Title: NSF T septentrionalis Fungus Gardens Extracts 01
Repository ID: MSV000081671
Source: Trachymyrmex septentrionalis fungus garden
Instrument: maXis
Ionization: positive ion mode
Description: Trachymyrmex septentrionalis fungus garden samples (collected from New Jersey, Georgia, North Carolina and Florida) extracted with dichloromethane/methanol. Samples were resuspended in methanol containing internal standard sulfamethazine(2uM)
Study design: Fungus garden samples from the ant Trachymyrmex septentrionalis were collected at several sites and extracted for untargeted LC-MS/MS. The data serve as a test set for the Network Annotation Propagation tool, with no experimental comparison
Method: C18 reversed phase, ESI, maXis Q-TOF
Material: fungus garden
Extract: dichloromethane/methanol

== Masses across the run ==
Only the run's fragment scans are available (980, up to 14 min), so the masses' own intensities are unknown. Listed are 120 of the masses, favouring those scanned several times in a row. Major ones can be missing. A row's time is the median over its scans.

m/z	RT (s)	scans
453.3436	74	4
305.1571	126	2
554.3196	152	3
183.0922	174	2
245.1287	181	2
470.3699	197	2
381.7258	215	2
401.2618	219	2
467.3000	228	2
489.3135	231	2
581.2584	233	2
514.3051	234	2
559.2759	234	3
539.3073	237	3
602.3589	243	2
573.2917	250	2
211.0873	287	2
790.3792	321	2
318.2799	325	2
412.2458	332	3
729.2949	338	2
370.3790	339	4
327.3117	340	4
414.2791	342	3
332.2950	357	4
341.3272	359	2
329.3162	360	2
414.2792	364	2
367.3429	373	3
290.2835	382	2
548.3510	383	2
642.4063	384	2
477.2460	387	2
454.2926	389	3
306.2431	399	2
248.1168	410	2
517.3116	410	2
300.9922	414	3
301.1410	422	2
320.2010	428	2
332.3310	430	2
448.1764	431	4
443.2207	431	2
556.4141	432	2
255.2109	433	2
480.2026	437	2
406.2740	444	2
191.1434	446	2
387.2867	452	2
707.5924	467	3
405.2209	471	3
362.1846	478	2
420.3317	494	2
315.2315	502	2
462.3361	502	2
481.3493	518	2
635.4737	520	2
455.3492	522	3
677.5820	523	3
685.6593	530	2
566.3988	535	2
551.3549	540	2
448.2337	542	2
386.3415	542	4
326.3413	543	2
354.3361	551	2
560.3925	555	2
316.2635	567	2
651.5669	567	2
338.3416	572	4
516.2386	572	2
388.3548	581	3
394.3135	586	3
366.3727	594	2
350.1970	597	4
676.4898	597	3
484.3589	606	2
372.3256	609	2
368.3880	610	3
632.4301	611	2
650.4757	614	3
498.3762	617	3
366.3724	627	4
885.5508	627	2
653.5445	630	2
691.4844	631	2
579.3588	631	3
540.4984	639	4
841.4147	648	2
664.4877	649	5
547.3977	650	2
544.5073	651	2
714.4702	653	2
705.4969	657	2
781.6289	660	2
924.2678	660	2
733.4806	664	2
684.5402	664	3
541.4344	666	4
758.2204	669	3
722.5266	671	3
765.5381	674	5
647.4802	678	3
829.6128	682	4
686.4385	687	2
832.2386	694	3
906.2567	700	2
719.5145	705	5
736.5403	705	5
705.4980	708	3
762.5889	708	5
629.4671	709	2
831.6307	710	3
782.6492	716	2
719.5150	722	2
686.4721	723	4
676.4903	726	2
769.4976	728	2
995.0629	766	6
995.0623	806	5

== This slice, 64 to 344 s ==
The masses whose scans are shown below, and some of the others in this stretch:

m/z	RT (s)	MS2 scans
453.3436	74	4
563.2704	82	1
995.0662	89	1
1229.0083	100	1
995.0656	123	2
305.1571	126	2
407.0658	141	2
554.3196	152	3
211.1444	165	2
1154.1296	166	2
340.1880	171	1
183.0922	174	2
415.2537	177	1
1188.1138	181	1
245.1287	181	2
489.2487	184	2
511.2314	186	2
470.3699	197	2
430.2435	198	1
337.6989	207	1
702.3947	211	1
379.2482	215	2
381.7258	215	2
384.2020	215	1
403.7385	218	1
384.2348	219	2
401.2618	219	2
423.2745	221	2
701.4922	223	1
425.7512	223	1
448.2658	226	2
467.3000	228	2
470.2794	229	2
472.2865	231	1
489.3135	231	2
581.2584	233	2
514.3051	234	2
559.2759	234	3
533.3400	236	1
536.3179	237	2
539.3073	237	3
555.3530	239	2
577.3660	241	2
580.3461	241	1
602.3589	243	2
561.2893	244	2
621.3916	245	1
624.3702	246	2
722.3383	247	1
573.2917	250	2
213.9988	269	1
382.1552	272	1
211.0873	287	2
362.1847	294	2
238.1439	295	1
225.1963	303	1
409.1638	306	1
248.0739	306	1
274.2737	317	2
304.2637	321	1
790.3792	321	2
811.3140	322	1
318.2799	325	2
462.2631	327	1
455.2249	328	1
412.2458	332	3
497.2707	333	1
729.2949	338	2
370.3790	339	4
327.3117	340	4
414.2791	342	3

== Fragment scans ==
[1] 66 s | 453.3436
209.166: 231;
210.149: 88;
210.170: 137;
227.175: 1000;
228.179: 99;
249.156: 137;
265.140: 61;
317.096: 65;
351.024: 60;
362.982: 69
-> Ion formula probably C24H45N4O4+. A better scan would help confirm this. (p = 0.69).
Assigned peaks:
  210.149 C12H20NO2+
  227.175 C12H23N2O2+
  249.156 C9H21N4O4+

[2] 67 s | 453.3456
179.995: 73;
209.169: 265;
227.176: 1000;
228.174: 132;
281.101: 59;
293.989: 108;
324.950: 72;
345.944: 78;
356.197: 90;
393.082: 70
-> Ion formula probably C24H45N4O4+. A better scan would help confirm this.

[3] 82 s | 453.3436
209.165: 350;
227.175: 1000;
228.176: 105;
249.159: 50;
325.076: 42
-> Ion formula probably C24H45N4O4+. (p = 0.74).
Assigned peaks:
  209.165 C12H21N2O+
  227.175 C12H23N2O2+
  249.159 C14H21N2O2+

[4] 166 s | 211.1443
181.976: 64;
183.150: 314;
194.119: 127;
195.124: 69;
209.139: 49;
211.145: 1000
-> Likely formula C11H18N2O2 ([M+H]+, ion C11H19N2O2+).

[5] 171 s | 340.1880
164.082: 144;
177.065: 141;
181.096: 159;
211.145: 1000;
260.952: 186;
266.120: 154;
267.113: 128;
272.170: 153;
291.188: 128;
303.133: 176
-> Ion formula probably C19H27NNaO3+. This ion alone may not settle the call. Some main peaks are unassigned, so the spectrum may be mixed.

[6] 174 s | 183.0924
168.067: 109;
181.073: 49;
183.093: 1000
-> Likely formula C12H10N2 ([M+H]+, ion C12H11N2+). A better scan would help confirm this. (p = 0.82).
Candidates for C12H10N2 [M+H]+, with the chance of each:
  0.07 2-[(E)-2-pyridin-2-ylethenyl]pyridine, C(=Cc1ccccn1)c1ccccn1
  0.05 Harman, Cc1nccc2c1[nH]c1ccccc12
  0.88 none of these
Assigned peaks:
  168.067 C11H8N2+•
  183.093 precursor

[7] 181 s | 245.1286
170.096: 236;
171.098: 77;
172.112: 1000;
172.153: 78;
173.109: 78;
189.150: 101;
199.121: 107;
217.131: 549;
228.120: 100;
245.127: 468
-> Neutral losses: C2H5NO2 to 170.096. No formula scored well. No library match.

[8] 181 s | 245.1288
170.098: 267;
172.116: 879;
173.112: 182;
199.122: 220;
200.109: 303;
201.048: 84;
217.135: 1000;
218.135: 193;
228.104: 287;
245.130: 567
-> Neutral losses: CO to 217.135, CH3NO to 200.109. No formula scored well. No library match.

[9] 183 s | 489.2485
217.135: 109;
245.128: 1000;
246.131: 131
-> The ion is C28H33N4O4+. (p = 0.98).
Assigned peaks:
  245.128 C14H17N2O2+

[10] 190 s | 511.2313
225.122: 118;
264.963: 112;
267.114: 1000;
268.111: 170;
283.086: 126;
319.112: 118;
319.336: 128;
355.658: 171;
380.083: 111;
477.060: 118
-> Ion formula probably C28H32N4NaO4+. This ion alone may not settle the call. (p = 0.87).
Assigned peaks:
  225.122 C11H17N2O3+
  268.111 C20H14N+
  283.086 C19H11N2O+

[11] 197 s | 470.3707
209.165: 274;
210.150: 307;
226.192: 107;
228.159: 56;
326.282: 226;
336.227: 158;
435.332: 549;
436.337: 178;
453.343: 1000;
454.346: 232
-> Likely formula C24H44N4O4 ([M+NH4]+, ion C24H48N5O4+). (p = 0.90).
Candidates for C24H44N4O4 [M+NH4]+, with the chance of each:
  0.45 O=C1CCCCC(=O)NCCCCCCNC(=O)CCCCC(=O)NCCCCCCN1
  0.05 O=C1CCCCCNC(=O)CCCCCNC(=O)CCCCCNC(=O)CCCCCN1
  0.50 none of these
Assigned peaks:
  209.165 C12H21N2O+
  210.150 C12H20NO2+
  226.192 C12H24N3O+
  228.159 C12H22NO3+
  435.332 C24H43N4O3+ (H2O + NH3 lost)
  453.343 C24H45N4O4+ (NH3 lost)

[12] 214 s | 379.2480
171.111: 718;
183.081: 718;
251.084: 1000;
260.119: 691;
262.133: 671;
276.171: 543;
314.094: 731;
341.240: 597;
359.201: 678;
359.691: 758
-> Ion formula probably C22H35O5+. Some main peaks are unassigned, so the spectrum may be mixed.

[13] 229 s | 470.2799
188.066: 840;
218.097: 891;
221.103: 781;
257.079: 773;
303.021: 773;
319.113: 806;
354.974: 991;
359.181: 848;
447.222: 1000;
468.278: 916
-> Ion formula probably C30H36N3O2+. A better scan would help confirm this.

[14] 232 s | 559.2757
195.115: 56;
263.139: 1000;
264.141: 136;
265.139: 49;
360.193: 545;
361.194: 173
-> Likely formula C28H38N4O8 ([M+H]+, ion C28H39N4O8+). (p = 0.96).
Candidates for C28H38N4O8 [M+H]+, with the chance of each:
  0.14 CC(C)C(NC(=O)CCC(=O)O)C(=O)N1CCCC1C(=O)N1CCCC1C(=O)NC(Cc1ccccc1)C(=O)O (in silico)
  0.86 none of these
Assigned peaks:
  263.139 C14H19N2O3+
  265.139 C10H21N2O6+
  360.193 C19H26N3O4+

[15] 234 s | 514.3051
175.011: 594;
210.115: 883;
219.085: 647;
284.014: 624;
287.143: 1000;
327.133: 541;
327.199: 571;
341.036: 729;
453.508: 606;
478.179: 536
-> Ion formula probably C32H40N3O3+. A better scan would help confirm this.

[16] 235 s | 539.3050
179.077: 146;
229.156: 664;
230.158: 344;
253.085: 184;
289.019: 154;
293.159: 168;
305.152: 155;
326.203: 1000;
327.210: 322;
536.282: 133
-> Likely formula C26H42N4O8 ([M+H]+, ion C26H43N4O8+). (p = 0.84). Class: Polypeptides. A better scan would help confirm this.
Assigned peaks:
  179.077 C4H11N4O4+
  253.085 C16H13O3+

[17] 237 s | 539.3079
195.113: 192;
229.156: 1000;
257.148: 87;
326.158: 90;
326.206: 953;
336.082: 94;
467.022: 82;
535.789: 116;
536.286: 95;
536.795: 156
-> The ion is C26H43N4O8+. A better scan would help confirm this.

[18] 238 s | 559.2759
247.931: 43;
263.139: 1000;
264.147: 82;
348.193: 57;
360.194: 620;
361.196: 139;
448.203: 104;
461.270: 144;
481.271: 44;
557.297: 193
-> Likely formula C28H38N4O8 ([M+H]+, ion C28H39N4O8+). A better scan would help confirm this. (p = 0.87).
Candidates for C28H38N4O8 [M+H]+, with the chance of each:
  0.11 CC(C)C(NC(=O)CCC(=O)O)C(=O)N1CCCC1C(=O)N1CCCC1C(=O)NC(Cc1ccccc1)C(=O)O (in silico)
  0.89 none of these
Assigned peaks:
  263.139 C14H19N2O3+

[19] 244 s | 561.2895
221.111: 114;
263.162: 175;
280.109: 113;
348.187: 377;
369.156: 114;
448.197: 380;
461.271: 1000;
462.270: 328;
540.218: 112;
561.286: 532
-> Likely formula C26H42N4O8 ([M+Na]+, ion C26H42N4NaO8+). This ion alone may not settle the call. (p = 0.87).
Assigned peaks:
  263.162 C14H24NaO3+
  369.156 C18H25O8+
  448.197 C23H30NO8+
  561.286 precursor

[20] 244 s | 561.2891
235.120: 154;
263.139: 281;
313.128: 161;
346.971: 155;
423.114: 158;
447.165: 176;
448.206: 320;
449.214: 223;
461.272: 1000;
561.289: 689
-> Likely formula C26H42N4O8 ([M+Na]+, ion C26H42N4NaO8+). This ion alone may not settle the call. (p = 0.82).
Assigned peaks:
  461.272 C22H38N4NaO5+
  561.289 precursor

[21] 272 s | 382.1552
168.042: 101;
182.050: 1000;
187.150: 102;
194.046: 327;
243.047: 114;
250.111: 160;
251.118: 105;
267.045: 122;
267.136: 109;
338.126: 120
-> Ion formula probably C16H24N5O4S+. (p = 0.57).
Candidates for C16H23N5O4S [M+H]+, with the chance of each:
  0.45 CSc1nc(NCC=C(C)C)c2ncn(C3OC(CO)C(O)C3O)c2n1
  0.55 none of these
Assigned peaks:
  168.042 C8H8O4+•
  182.050 C6H8N5S+
  250.111 C10H20NO4S+
  267.045 C14H9N3OS+•

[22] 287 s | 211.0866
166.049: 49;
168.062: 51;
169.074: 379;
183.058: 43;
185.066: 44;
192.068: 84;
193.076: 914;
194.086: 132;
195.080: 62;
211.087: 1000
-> Likely 1-acetyl beta carboline, CC(=O)c1nccc2c1[nH]c1ccccc12 (C13H10N2O, [M+H]+). (p = 0.72).
Candidates for C13H10N2O [M+H]+, with the chance of each:
  0.72 1-acetyl beta carboline, CC(=O)c1nccc2c1[nH]c1ccccc12
  0.05 1-(9H-pyrido[3,4-b]indol-4-yl)ethanone, CC(=O)c1cncc2[nH]c3ccccc3c12
  0.23 none of these
Assigned peaks:
  193.076 C13H9N2+ (H2O lost)
  211.087 precursor

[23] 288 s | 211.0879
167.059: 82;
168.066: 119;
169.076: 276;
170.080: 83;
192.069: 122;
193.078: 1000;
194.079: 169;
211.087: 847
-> Neutral losses: H2O to 193.078. Ranked ion formulas (unconfirmed): C11H16O2P+ 0.23. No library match.

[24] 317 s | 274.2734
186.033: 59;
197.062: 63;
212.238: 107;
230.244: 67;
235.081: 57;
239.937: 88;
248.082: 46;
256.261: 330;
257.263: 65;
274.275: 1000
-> Ion formula probably C16H36NO2+.

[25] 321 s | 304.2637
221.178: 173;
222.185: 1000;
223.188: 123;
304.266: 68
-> Likely formula C20H33NO ([M+H]+, ion C20H34NO+). (p = 0.98).
Candidates for C20H33NO [M+H]+, with the chance of each:
  0.22 2,4-ditert-butyl-6-(cyclohexylamino)phenol, CC(C)(C)c1cc(NC2CCCCC2)c(O)c(C(C)(C)C)c1
  0.09 CC(C)(C)c1cc(NC2CCCCC2)cc(C(C)(C)C)c1O (in silico)
  0.69 none of these
Assigned peaks:
  221.178 C14H23NO+•
  222.185 C14H24NO+ (C6H10 lost)
  304.266 precursor

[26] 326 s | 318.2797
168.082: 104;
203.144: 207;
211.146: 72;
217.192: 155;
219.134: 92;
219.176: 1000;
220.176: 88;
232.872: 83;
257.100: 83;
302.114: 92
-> Ion formula probably C21H36NO+. A better scan would help confirm this.

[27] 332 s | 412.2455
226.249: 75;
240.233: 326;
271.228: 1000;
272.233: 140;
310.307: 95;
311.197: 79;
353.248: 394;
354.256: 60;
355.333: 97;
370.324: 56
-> Fragments are those of a lysophosphatidylethanolamine. Mass fits LPE 13:0, C18H38NO7P, as [M+H]+. Branching and the place of the chain on the backbone are not determined.
Assigned peaks:
  240.233 C15H30NO+
  271.228 C16H31O3+
  311.197 C14H32O5P+

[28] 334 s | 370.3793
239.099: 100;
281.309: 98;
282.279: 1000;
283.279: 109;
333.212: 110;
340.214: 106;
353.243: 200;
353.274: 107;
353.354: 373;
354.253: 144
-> Ion formula probably C22H48N3O+.

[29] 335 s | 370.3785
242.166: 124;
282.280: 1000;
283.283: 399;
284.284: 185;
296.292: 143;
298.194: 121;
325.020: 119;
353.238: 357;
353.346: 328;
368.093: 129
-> Ion formula probably C22H48N3O+. Some main peaks are unassigned, so the spectrum may be mixed.

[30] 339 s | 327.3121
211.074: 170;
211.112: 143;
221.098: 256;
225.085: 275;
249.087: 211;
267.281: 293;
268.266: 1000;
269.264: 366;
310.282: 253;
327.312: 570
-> The ion is C18H39N4O+. A better scan would help confirm this. Some main peaks are unassigned, so the spectrum may be mixed.

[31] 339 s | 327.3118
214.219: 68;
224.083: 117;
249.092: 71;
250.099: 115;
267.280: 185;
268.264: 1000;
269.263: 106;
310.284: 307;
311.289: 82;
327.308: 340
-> Ranked ion formulas (unconfirmed): C18H39N4O+ 0.63. If right, neutral C18H38N4O, [M+H]+. Under C18H39N4O+: peaks explained: 310.284 C18H36N3O+, 268.264 C17H34NO+, 267.280 C17H35N2+. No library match.

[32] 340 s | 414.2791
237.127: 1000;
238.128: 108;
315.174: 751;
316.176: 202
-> Ranked ion formulas (unconfirmed): C29H36NO+ 0.11. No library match.

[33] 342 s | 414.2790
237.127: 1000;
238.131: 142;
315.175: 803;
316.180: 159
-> Ranked ion formulas (unconfirmed): C29H36NO+ 0.70. If right, neutral C29H35NO, [M+H]+. Under C29H36NO+: assigned ions: 315.175 C23H23O+, 237.127 C17H17O+. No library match.

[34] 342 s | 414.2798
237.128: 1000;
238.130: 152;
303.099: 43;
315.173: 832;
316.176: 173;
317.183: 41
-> Ranked ion formulas (unconfirmed): C29H36NO+ 0.21. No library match.

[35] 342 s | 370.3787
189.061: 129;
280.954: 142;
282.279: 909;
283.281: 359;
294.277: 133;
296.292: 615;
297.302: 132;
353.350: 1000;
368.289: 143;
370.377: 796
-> Ion formula probably C22H48N3O+. A better scan would help confirm this.

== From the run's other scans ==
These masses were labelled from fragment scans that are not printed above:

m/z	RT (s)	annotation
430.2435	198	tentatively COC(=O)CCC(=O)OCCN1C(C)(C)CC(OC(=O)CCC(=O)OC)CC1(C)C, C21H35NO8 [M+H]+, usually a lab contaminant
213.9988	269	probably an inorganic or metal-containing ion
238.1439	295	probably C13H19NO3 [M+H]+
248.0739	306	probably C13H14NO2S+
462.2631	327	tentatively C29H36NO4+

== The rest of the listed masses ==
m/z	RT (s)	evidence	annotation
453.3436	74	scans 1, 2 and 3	tentatively C24H45N4O4+
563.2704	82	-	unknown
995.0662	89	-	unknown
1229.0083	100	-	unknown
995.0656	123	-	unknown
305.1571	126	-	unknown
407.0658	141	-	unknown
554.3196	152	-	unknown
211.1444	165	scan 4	probably C11H18N2O2 [M+H]+
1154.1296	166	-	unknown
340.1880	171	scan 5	tentatively C19H27NNaO3+ (the spectrum may be mixed)
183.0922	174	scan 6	probably C12H10N2 [M+H]+
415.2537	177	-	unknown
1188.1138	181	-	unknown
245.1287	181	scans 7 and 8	unknown
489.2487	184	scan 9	C28H33N4O4+
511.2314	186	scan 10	tentatively C28H32N4NaO4+
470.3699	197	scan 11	probably C24H44N4O4 [M+NH4]+
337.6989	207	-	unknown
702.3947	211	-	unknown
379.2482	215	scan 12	tentatively C22H35O5+ (the spectrum may be mixed), in a PEG-type series, so probably a contaminant
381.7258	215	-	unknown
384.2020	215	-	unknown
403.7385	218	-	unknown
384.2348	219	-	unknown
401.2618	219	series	probably an ethoxylated polymer, one of a series with steps of C2H4O
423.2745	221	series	probably an ethoxylated polymer, one of a series with steps of C2H4O
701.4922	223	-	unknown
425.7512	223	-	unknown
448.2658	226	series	probably an ethoxylated polymer, one of a series with steps of C2H4O
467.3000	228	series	probably an ethoxylated polymer, one of a series with steps of C2H4O
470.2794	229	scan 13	tentatively C30H36N3O2+
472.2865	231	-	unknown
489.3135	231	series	probably an ethoxylated polymer, one of a series with steps of C2H4O
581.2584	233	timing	probably [M+Na]+ of the molecule that gives 559.2759 (C28H38N4O8)
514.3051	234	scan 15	tentatively C32H40N3O3+
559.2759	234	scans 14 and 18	probably C28H38N4O8 [M+H]+
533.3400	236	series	probably an ethoxylated polymer, one of a series with steps of C2H4O
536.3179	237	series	probably an ethoxylated polymer, one of a series with steps of C2H4O
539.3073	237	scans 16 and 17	probably C26H42N4O8 [M+H]+
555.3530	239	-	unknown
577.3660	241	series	probably an ethoxylated polymer, one of a series with steps of C2H4O
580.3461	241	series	probably an ethoxylated polymer, one of a series with steps of C2H4O
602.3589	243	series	probably an ethoxylated polymer, one of a series with steps of C2H4O
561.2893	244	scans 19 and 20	probably C26H42N4O8 [M+Na]+
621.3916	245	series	probably an ethoxylated polymer, one of a series with steps of C2H4O
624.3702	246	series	probably an ethoxylated polymer, one of a series with steps of C2H4O
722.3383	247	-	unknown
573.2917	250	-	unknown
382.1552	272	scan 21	tentatively C16H24N5O4S+
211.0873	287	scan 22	likely 1-acetyl beta carboline, C13H10N2O [M+H]+
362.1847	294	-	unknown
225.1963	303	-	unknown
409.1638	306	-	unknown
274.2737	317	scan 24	tentatively C16H36NO2+
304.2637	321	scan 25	probably C20H33NO [M+H]+
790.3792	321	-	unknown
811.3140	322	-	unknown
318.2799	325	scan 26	tentatively C21H36NO+
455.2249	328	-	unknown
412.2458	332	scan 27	LPE 13:0, C18H38NO7P [M+H]+
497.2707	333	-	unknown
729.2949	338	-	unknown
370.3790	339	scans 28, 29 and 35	tentatively C22H48N3O+
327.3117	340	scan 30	probably C18H39N4O+ (the spectrum may be mixed)
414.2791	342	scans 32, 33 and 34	unknown

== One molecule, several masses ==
- At 234 s, 2 masses probably come from one molecule, C28H38N4O8: 559.2759 [M+H]+ and 581.2584 [M+Na]+.